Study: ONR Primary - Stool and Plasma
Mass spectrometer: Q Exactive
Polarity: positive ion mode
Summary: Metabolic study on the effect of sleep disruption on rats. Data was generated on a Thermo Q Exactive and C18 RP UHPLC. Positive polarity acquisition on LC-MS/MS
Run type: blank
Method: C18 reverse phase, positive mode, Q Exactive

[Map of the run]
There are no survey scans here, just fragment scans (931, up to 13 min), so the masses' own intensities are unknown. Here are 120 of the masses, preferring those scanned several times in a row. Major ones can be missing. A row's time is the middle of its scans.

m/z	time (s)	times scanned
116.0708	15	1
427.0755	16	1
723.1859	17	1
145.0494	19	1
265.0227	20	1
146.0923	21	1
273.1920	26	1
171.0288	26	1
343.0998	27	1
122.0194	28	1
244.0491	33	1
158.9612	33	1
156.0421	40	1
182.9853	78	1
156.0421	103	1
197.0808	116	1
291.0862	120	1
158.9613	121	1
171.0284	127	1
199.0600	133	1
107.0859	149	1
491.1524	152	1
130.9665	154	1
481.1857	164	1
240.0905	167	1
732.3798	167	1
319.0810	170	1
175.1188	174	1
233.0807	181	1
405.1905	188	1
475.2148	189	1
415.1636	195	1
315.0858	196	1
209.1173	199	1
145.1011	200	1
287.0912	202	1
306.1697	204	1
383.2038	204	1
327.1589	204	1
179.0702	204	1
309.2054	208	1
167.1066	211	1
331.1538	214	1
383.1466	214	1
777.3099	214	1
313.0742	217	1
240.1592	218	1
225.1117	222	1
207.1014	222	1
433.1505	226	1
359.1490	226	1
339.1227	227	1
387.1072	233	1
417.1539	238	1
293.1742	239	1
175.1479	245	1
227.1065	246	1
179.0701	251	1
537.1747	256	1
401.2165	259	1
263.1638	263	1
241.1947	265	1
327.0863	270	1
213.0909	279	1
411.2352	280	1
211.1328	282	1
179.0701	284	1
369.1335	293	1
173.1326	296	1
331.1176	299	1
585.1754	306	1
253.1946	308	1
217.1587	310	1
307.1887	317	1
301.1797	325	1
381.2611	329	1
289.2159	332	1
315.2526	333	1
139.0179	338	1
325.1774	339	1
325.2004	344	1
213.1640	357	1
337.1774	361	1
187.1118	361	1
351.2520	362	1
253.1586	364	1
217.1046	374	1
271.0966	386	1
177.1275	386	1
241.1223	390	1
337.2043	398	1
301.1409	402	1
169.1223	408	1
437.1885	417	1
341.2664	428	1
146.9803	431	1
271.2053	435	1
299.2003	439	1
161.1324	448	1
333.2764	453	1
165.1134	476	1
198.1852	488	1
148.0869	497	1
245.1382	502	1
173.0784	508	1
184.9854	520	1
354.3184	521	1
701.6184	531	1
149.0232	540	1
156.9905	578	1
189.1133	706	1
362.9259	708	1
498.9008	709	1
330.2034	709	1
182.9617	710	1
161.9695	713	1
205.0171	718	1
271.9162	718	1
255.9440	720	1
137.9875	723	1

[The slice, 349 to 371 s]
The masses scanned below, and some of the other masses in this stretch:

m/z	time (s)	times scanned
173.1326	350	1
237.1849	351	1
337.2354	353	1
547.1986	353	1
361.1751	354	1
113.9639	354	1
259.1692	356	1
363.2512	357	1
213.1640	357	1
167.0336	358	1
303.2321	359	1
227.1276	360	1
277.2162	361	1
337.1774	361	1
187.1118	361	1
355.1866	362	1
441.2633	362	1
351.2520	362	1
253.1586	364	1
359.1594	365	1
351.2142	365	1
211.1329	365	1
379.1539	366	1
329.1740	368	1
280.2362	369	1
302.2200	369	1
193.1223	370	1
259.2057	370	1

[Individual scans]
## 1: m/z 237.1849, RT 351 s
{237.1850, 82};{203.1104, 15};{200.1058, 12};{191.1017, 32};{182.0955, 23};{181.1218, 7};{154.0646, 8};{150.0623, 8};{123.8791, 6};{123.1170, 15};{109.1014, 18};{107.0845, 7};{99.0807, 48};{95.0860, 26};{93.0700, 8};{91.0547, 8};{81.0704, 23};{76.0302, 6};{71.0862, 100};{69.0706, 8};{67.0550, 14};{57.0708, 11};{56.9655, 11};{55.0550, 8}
The ion is C15H25O2+.
Fragment ions: 55.0550 C4H7+ loss of C11H18O2; 57.0708 C4H9+ loss of C11H16O2; 67.0550 C5H7+ loss of C10H18O2; 69.0706 C5H9+ loss of C10H16O2; 71.0862 C5H11+ loss of C10H14O2; 81.0704 C6H9+ loss of C9H16O2; 91.0547 C7H7+ loss of C8H18O2; 93.0700 C7H9+ loss of C8H16O2; 95.0860 C7H11+ loss of C8H14O2; 99.0807 C6H11O+ loss of C9H14O; 109.1014 C8H13+ loss of C7H12O2; 123.1170 C9H15+ loss of C6H10O2; 181.1218 C11H17O2+ loss of C4H8; 237.1850 C15H25O2+ precursor

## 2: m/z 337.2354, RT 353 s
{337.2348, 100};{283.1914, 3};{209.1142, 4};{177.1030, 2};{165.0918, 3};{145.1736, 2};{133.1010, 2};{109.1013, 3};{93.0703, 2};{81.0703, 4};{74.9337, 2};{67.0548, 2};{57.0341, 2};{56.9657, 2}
Best ion formula, uncertain: C18H34NaO4+. This scan alone may not settle the call.
Fragment ions: 57.0341 C3H5O+; 67.0548 C5H7+; 81.0703 C6H9+; 93.0703 C7H9+; 109.1013 C8H13+; 133.1010 C10H13+; 165.0918 C10H13O2+; 209.1142 C10H18NaO3+ loss of C8H16O; 337.2348 C18H34NaO4+ precursor

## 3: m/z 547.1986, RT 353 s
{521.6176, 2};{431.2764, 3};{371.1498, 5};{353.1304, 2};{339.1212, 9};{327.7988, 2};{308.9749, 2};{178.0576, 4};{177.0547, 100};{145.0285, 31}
Best ion formula, uncertain: C31H31O9+.
Fragment ions: 145.0285 C9H5O2+; 177.0547 C10H9O3+; 371.1498 C21H23O6+ loss of C10H8O3

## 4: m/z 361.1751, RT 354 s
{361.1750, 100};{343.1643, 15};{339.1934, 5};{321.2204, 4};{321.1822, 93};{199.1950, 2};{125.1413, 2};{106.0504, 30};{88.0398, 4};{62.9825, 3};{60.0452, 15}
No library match. Candidate ion formulas, none certain: C19H25N2O5+ 0.65. The first would be C19H24N2O5 as [M+H]+. If C19H25N2O5+: assigned ions: 106.0504 C3H8NO3+, 88.0398 C3H6NO2+, 60.0452 C2H6NO+. Mass differences fit H2O to 343.1643.

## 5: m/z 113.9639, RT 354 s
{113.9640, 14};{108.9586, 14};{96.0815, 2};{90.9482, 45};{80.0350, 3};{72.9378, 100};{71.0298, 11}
Likely iron adduct ion: FeC2H4NO+.

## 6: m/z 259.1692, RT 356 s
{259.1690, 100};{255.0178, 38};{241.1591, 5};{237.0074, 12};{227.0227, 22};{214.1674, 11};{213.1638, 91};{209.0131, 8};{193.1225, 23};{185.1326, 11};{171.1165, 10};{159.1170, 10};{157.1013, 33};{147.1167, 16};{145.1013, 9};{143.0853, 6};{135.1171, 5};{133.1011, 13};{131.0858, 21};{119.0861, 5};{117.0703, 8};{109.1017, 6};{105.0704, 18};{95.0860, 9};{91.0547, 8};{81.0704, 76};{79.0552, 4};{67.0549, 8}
The ion is C17H23O2+.
Possible structures for C17H22O2 [M+H]+ (probability): CC1(C(=O)O)CCCC2(C)c3ccccc3CCC12 (14%); something else (86%)
Fragment ions: 67.0549 C5H7+ loss of C12H16O2; 79.0552 C6H7+ loss of C11H16O2; 81.0704 C6H9+ loss of C11H14O2; 91.0547 C7H7+ loss of C10H16O2; 95.0860 C7H11+ loss of C10H12O2; 105.0704 C8H9+ loss of C9H14O2; 109.1017 C8H13+ loss of C9H10O2; 117.0703 C9H9+ loss of C8H14O2; 119.0861 C9H11+ loss of C8H12O2; 131.0858 C10H11+ loss of C7H12O2; 133.1011 C10H13+ loss of C7H10O2; 135.1171 C10H15+ loss of C7H8O2; 143.0853 C11H11+ loss of C6H12O2; 145.1013 C11H13+ loss of C6H10O2; 147.1167 C11H15+ loss of C6H8O2; 157.1013 C12H13+ loss of C5H10O2; 159.1170 C12H15+ loss of C5H8O2; 171.1165 C13H15+ loss of C4H8O2; 185.1326 C14H17+ loss of C3H6O2; 193.1225 C12H17O2+ loss of C5H6; 213.1638 C16H21+ loss of CH2O2; 241.1591 C17H21O+ loss of H2O; 259.1690 C17H23O2+ precursor

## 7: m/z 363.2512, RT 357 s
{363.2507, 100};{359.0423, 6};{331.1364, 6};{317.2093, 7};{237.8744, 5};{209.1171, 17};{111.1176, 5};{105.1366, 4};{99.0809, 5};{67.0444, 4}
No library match. Formula: undetermined. Mass differences fit C2H6O to 317.2093. Low-mass fragments fit 99.0809 C6H11O+.

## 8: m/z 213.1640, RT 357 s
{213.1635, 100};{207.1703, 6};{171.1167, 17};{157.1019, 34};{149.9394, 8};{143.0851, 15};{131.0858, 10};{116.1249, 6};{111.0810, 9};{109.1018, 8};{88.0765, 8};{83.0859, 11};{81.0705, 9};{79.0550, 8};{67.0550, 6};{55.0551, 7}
Best ion formula, uncertain: C16H21+.
Fragment ions: 55.0551 C4H7+ loss of C12H14; 67.0550 C5H7+ loss of C11H14; 79.0550 C6H7+ loss of C10H14; 81.0705 C6H9+ loss of C10H12; 83.0859 C6H11+ loss of C10H10; 109.1018 C8H13+ loss of C8H8; 131.0858 C10H11+ loss of C6H10; 143.0851 C11H11+ loss of C5H10; 157.1019 C12H13+ loss of C4H8; 171.1167 C13H15+ loss of C3H6; 213.1635 C16H21+ precursor

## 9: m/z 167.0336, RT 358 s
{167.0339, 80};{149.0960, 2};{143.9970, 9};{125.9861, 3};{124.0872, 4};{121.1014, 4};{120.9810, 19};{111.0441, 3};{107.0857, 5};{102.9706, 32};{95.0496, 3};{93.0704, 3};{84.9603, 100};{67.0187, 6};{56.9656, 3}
Likely calcium adduct ion: CaC3H10N3ONa+.

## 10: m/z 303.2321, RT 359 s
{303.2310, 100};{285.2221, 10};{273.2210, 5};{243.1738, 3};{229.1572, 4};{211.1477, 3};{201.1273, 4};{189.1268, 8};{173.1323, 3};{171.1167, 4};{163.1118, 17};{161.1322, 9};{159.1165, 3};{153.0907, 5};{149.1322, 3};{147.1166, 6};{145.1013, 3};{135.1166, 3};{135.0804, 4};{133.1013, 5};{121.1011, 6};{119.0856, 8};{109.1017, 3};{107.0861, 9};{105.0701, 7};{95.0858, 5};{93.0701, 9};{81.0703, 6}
The ion is C20H31O2+.
Fragment ions: 81.0703 C6H9+; 93.0701 C7H9+; 95.0858 C7H11+; 105.0701 C8H9+ loss of C12H22O2; 107.0861 C8H11+ loss of C12H20O2; 109.1017 C8H13+ loss of C12H18O2; 119.0856 C9H11+ loss of C11H20O2; 121.1011 C9H13+ loss of C11H18O2; 133.1013 C10H13+ loss of C10H18O2; 135.0804 C9H11O+ loss of C11H20O; 135.1166 C10H15+ loss of C10H16O2; 145.1013 C11H13+ loss of C9H18O2; 147.1166 C11H15+ loss of C9H16O2; 149.1322 C11H17+ loss of C9H14O2; 153.0907 C9H13O2+ loss of C11H18; 159.1165 C12H15+ loss of C8H16O2; 161.1322 C12H17+ loss of C8H14O2; 163.1118 C11H15O+ loss of C9H16O; 171.1167 C13H15+ loss of C7H16O2; 173.1323 C13H17+ loss of C7H14O2; 189.1268 C13H17O+ loss of C7H14O; 201.1273 C14H17O+ loss of C6H14O; 243.1738 C17H23O+ loss of C3H8O; 273.2210 C19H29O+ loss of CH2O; 285.2221 C20H29O+ loss of H2O; 303.2310 C20H31O2+ precursor

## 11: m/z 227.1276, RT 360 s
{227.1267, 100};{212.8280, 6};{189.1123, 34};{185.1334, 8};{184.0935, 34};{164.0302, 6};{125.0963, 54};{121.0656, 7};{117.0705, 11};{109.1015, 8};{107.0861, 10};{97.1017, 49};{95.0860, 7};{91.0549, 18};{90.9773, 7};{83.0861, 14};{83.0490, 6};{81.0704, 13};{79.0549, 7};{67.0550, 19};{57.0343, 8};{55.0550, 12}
The ion is C12H19O4+.
Fragment ions: 55.0550 C4H7+ loss of C8H12O4; 57.0343 C3H5O+ loss of C9H14O3; 67.0550 C5H7+ loss of C7H12O4; 79.0549 C6H7+ loss of C6H12O4; 81.0704 C6H9+ loss of C6H10O4; 83.0490 C5H7O+ loss of C7H12O3; 83.0861 C6H11+ loss of C6H8O4; 91.0549 C7H7+ loss of C5H12O4; 95.0860 C7H11+ loss of C5H8O4; 97.1017 C7H13+ loss of C5H6O4; 107.0861 C8H11+ loss of C4H8O4; 109.1015 C8H13+ loss of C4H6O4; 117.0705 C9H9+; 121.0656 C8H9O+ loss of C4H10O3; 125.0963 C8H13O+ loss of C4H6O3; 189.1123 C9H17O4+ loss of C3H2; 227.1267 C12H19O4+ precursor

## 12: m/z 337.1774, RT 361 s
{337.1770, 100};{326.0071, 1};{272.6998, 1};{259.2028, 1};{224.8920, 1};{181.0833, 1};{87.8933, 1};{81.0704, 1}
Best ion formula, uncertain: C20H26NaO3+. This scan alone may not settle the call.

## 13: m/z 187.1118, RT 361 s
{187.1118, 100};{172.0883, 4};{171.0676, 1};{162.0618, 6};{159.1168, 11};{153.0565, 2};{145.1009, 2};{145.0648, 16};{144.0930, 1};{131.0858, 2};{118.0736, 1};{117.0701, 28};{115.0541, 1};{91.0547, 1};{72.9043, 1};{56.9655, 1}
The ion is C13H15O+.
Fragment ions: 115.0541 C9H7+ loss of C4H8O; 117.0701 C9H9+ loss of C4H6O; 131.0858 C10H11+ loss of C3H4O; 145.0648 C10H9O+ loss of C3H6; 145.1009 C11H13+ loss of C2H2O; 159.1168 C12H15+ loss of CO; 172.0883 C12H12O+•; 187.1118 C13H15O+ precursor

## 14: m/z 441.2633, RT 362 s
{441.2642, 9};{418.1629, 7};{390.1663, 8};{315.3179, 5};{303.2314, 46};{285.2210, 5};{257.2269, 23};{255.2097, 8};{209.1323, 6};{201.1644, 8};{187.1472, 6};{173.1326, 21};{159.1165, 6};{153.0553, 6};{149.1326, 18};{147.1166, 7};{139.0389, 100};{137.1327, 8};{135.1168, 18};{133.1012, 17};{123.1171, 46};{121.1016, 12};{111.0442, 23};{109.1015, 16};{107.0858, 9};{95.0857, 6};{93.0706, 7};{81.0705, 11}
Ion C27H37O5+, likely [M+H]+ of C27H36O5; structure open.
Fragment ions: 81.0705 C6H9+; 93.0706 C7H9+; 95.0857 C7H11+; 107.0858 C8H11+; 109.1015 C8H13+; 111.0442 C6H7O2+; 121.1016 C9H13+; 123.1171 C9H15+; 133.1012 C10H13+; 135.1168 C10H15+; 137.1327 C10H17+; 139.0389 C7H7O3+; 147.1166 C11H15+; 149.1326 C11H17+; 153.0553 C8H9O3+; 159.1165 C12H15+; 173.1326 C13H17+; 201.1644 C15H21+; 209.1323 C16H17+; 257.2269 C19H29+ loss of C8H8O5; 285.2210 C20H29O+ loss of C7H8O4; 303.2314 C20H31O2+ loss of C7H6O3; 441.2642 C27H37O5+ precursor

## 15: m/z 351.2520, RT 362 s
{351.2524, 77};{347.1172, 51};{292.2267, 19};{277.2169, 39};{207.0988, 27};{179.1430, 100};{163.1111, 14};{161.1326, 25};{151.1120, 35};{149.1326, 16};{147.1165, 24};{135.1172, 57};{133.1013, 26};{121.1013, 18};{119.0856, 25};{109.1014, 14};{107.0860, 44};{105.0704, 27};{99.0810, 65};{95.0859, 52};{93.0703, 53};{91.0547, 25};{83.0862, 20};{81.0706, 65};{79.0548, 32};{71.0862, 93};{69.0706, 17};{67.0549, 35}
The ion is C21H35O4+.
Fragment ions: 67.0549 C5H7+; 69.0706 C5H9+; 71.0862 C5H11+; 79.0548 C6H7+; 81.0706 C6H9+; 83.0862 C6H11+; 91.0547 C7H7+; 93.0703 C7H9+; 95.0859 C7H11+; 99.0810 C6H11O+; 105.0704 C8H9+; 107.0860 C8H11+; 109.1014 C8H13+; 119.0856 C9H11+; 121.1013 C9H13+; 133.1013 C10H13+; 135.1172 C10H15+; 147.1165 C11H15+; 149.1326 C11H17+; 151.1120 C10H15O+; 161.1326 C12H17+ loss of C9H18O4; 163.1111 C11H15O+ loss of C10H20O3; 179.1430 C12H19O+ loss of C9H16O3; 277.2169 C18H29O2+ loss of C3H6O2; 351.2524 C21H35O4+ precursor

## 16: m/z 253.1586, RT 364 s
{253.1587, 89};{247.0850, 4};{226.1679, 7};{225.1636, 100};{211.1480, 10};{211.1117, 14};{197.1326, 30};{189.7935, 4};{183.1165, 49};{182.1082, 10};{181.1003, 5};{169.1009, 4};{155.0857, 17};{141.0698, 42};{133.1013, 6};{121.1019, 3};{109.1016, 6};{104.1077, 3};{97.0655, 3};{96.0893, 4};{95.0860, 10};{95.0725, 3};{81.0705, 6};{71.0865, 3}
Best ion formula, uncertain: C18H21O+.
Fragment ions: 81.0705 C6H9+ loss of C12H12O; 95.0860 C7H11+ loss of C11H10O; 109.1016 C8H13+ loss of C10H8O; 133.1013 C10H13+ loss of C8H8O; 141.0698 C11H9+ loss of C7H12O; 155.0857 C12H11+ loss of C6H10O; 169.1009 C13H13+ loss of C5H8O; 183.1165 C14H15+ loss of C4H6O; 197.1326 C15H17+ loss of C3H4O; 211.1117 C15H15O+ loss of C3H6; 211.1480 C16H19+ loss of C2H2O; 225.1636 C17H21+ loss of CO; 253.1587 C18H21O+ precursor

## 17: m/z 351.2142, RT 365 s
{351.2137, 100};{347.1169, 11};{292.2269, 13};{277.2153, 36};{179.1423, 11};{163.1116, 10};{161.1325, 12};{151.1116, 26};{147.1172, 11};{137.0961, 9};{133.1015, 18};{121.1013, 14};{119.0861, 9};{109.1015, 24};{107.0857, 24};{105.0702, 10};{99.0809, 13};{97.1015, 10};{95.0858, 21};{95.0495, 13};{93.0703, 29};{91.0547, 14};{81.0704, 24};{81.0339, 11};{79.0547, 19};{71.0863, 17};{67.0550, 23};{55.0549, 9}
Ion C18H32NaO5+, likely [M+Na]+ of C18H32O5; structure open. This ion alone may not settle the call.
Fragment ions: 55.0549 C4H7+; 67.0550 C5H7+; 71.0863 C5H11+; 79.0547 C6H7+; 81.0339 C5H5O+; 81.0704 C6H9+; 91.0547 C7H7+; 93.0703 C7H9+; 95.0495 C6H7O+; 95.0858 C7H11+; 97.1015 C7H13+; 99.0809 C6H11O+; 105.0702 C8H9+; 107.0857 C8H11+; 109.1015 C8H13+; 119.0861 C9H11+; 121.1013 C9H13+; 133.1015 C10H13+; 137.0961 C9H13O+; 147.1172 C11H15+; 151.1116 C10H15O+; 161.1325 C12H17+; 163.1116 C11H15O+; 351.2137 C18H32NaO5+ precursor

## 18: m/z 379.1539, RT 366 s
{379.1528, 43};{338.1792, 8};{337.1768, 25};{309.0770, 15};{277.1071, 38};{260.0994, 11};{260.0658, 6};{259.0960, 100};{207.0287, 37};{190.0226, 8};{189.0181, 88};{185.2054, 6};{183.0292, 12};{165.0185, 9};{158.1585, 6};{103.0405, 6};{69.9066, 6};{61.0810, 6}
Best ion formula, uncertain: C23H23O5+.
Fragment ions: 165.0185 C8H5O4+; 183.0292 C8H7O5+ loss of C15H16; 207.0287 C10H7O5+ loss of C13H16; 259.0960 C15H15O4+ loss of C8H8O; 277.1071 C15H17O5+ loss of C8H6; 309.0770 C18H13O5+ loss of C5H10; 379.1528 C23H23O5+ precursor

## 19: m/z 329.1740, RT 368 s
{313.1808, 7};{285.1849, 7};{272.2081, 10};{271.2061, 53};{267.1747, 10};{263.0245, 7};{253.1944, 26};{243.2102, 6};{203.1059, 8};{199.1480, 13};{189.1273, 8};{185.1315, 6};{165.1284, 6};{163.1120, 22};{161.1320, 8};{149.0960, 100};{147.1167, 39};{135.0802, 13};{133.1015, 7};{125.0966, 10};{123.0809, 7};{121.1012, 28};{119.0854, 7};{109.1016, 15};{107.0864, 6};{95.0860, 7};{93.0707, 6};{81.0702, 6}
Best ion formula, uncertain: C20H25O4+.
Fragment ions: 81.0702 C6H9+; 93.0707 C7H9+; 95.0860 C7H11+; 107.0864 C8H11+; 109.1016 C8H13+; 119.0854 C9H11+; 121.1012 C9H13+; 123.0809 C8H11O+; 125.0966 C8H13O+; 133.1015 C10H13+ loss of C10H12O4; 135.0802 C9H11O+ loss of C11H14O3; 147.1167 C11H15+ loss of C9H10O4; 149.0960 C10H13O+ loss of C10H12O3; 161.1320 C12H17+ loss of C8H8O4; 163.1120 C11H15O+ loss of C9H10O3; 165.1284 C11H17O+ loss of C9H8O3; 189.1273 C13H17O+ loss of C7H8O3; 199.1480 C15H19+ loss of C5H6O4; 267.1747 C19H23O+ loss of CH2O3; 285.1849 C19H25O2+ loss of CO2

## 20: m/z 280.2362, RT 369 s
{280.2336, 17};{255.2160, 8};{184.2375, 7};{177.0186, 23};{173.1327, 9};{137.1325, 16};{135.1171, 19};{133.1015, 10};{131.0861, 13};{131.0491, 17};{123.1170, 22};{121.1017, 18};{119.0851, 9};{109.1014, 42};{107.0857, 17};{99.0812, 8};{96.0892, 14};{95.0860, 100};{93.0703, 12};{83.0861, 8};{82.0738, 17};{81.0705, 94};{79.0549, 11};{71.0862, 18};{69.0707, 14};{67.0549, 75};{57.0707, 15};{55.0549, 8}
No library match. Formula: undetermined. Low-mass fragments fit 83.0861 C6H11+.

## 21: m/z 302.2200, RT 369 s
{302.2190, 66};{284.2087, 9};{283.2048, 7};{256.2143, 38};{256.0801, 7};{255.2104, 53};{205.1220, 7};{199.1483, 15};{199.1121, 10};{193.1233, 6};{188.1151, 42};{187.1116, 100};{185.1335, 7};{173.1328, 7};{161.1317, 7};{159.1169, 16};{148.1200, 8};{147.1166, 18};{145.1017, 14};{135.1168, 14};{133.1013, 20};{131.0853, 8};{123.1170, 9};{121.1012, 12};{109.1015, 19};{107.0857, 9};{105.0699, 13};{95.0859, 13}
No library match. Formula: undetermined. Mass differences fit CH2O2 to 256.2143. Low-mass fragments fit 147.1166 C11H15+, 135.1168 C10H15+, 133.1013 C10H13+, 123.1170 C9H15+, 121.1012 C9H13+, 109.1015 C8H13+, 107.0857 C8H11+, 105.0699 C8H9+, 95.0859 C7H11+.

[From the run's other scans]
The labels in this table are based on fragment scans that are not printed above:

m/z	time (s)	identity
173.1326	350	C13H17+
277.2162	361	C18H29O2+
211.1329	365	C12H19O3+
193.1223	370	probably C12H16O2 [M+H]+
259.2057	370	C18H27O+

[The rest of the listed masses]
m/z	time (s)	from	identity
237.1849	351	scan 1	C15H25O2+
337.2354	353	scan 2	tentatively C18H34NaO4+
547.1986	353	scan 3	tentatively C31H31O9+
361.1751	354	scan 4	not assigned
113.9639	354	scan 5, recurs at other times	probably an iron adduct ion (perhaps background, or a peak's tail)
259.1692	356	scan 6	C17H23O2+
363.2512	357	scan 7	not assigned
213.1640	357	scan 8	tentatively C16H21+
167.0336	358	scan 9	probably a calcium adduct ion
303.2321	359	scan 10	C20H31O2+
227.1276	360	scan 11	C12H19O4+
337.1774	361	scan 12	tentatively C20H26NaO3+
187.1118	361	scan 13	C13H15O+
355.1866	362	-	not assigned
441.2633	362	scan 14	probably C27H36O5 [M+H]+
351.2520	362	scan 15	C21H35O4+
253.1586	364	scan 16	tentatively C18H21O+
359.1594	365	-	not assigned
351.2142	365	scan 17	probably C18H32O5 [M+Na]+
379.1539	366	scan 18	tentatively C23H23O5+
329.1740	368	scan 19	tentatively C20H25O4+
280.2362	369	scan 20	not assigned
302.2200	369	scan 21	not assigned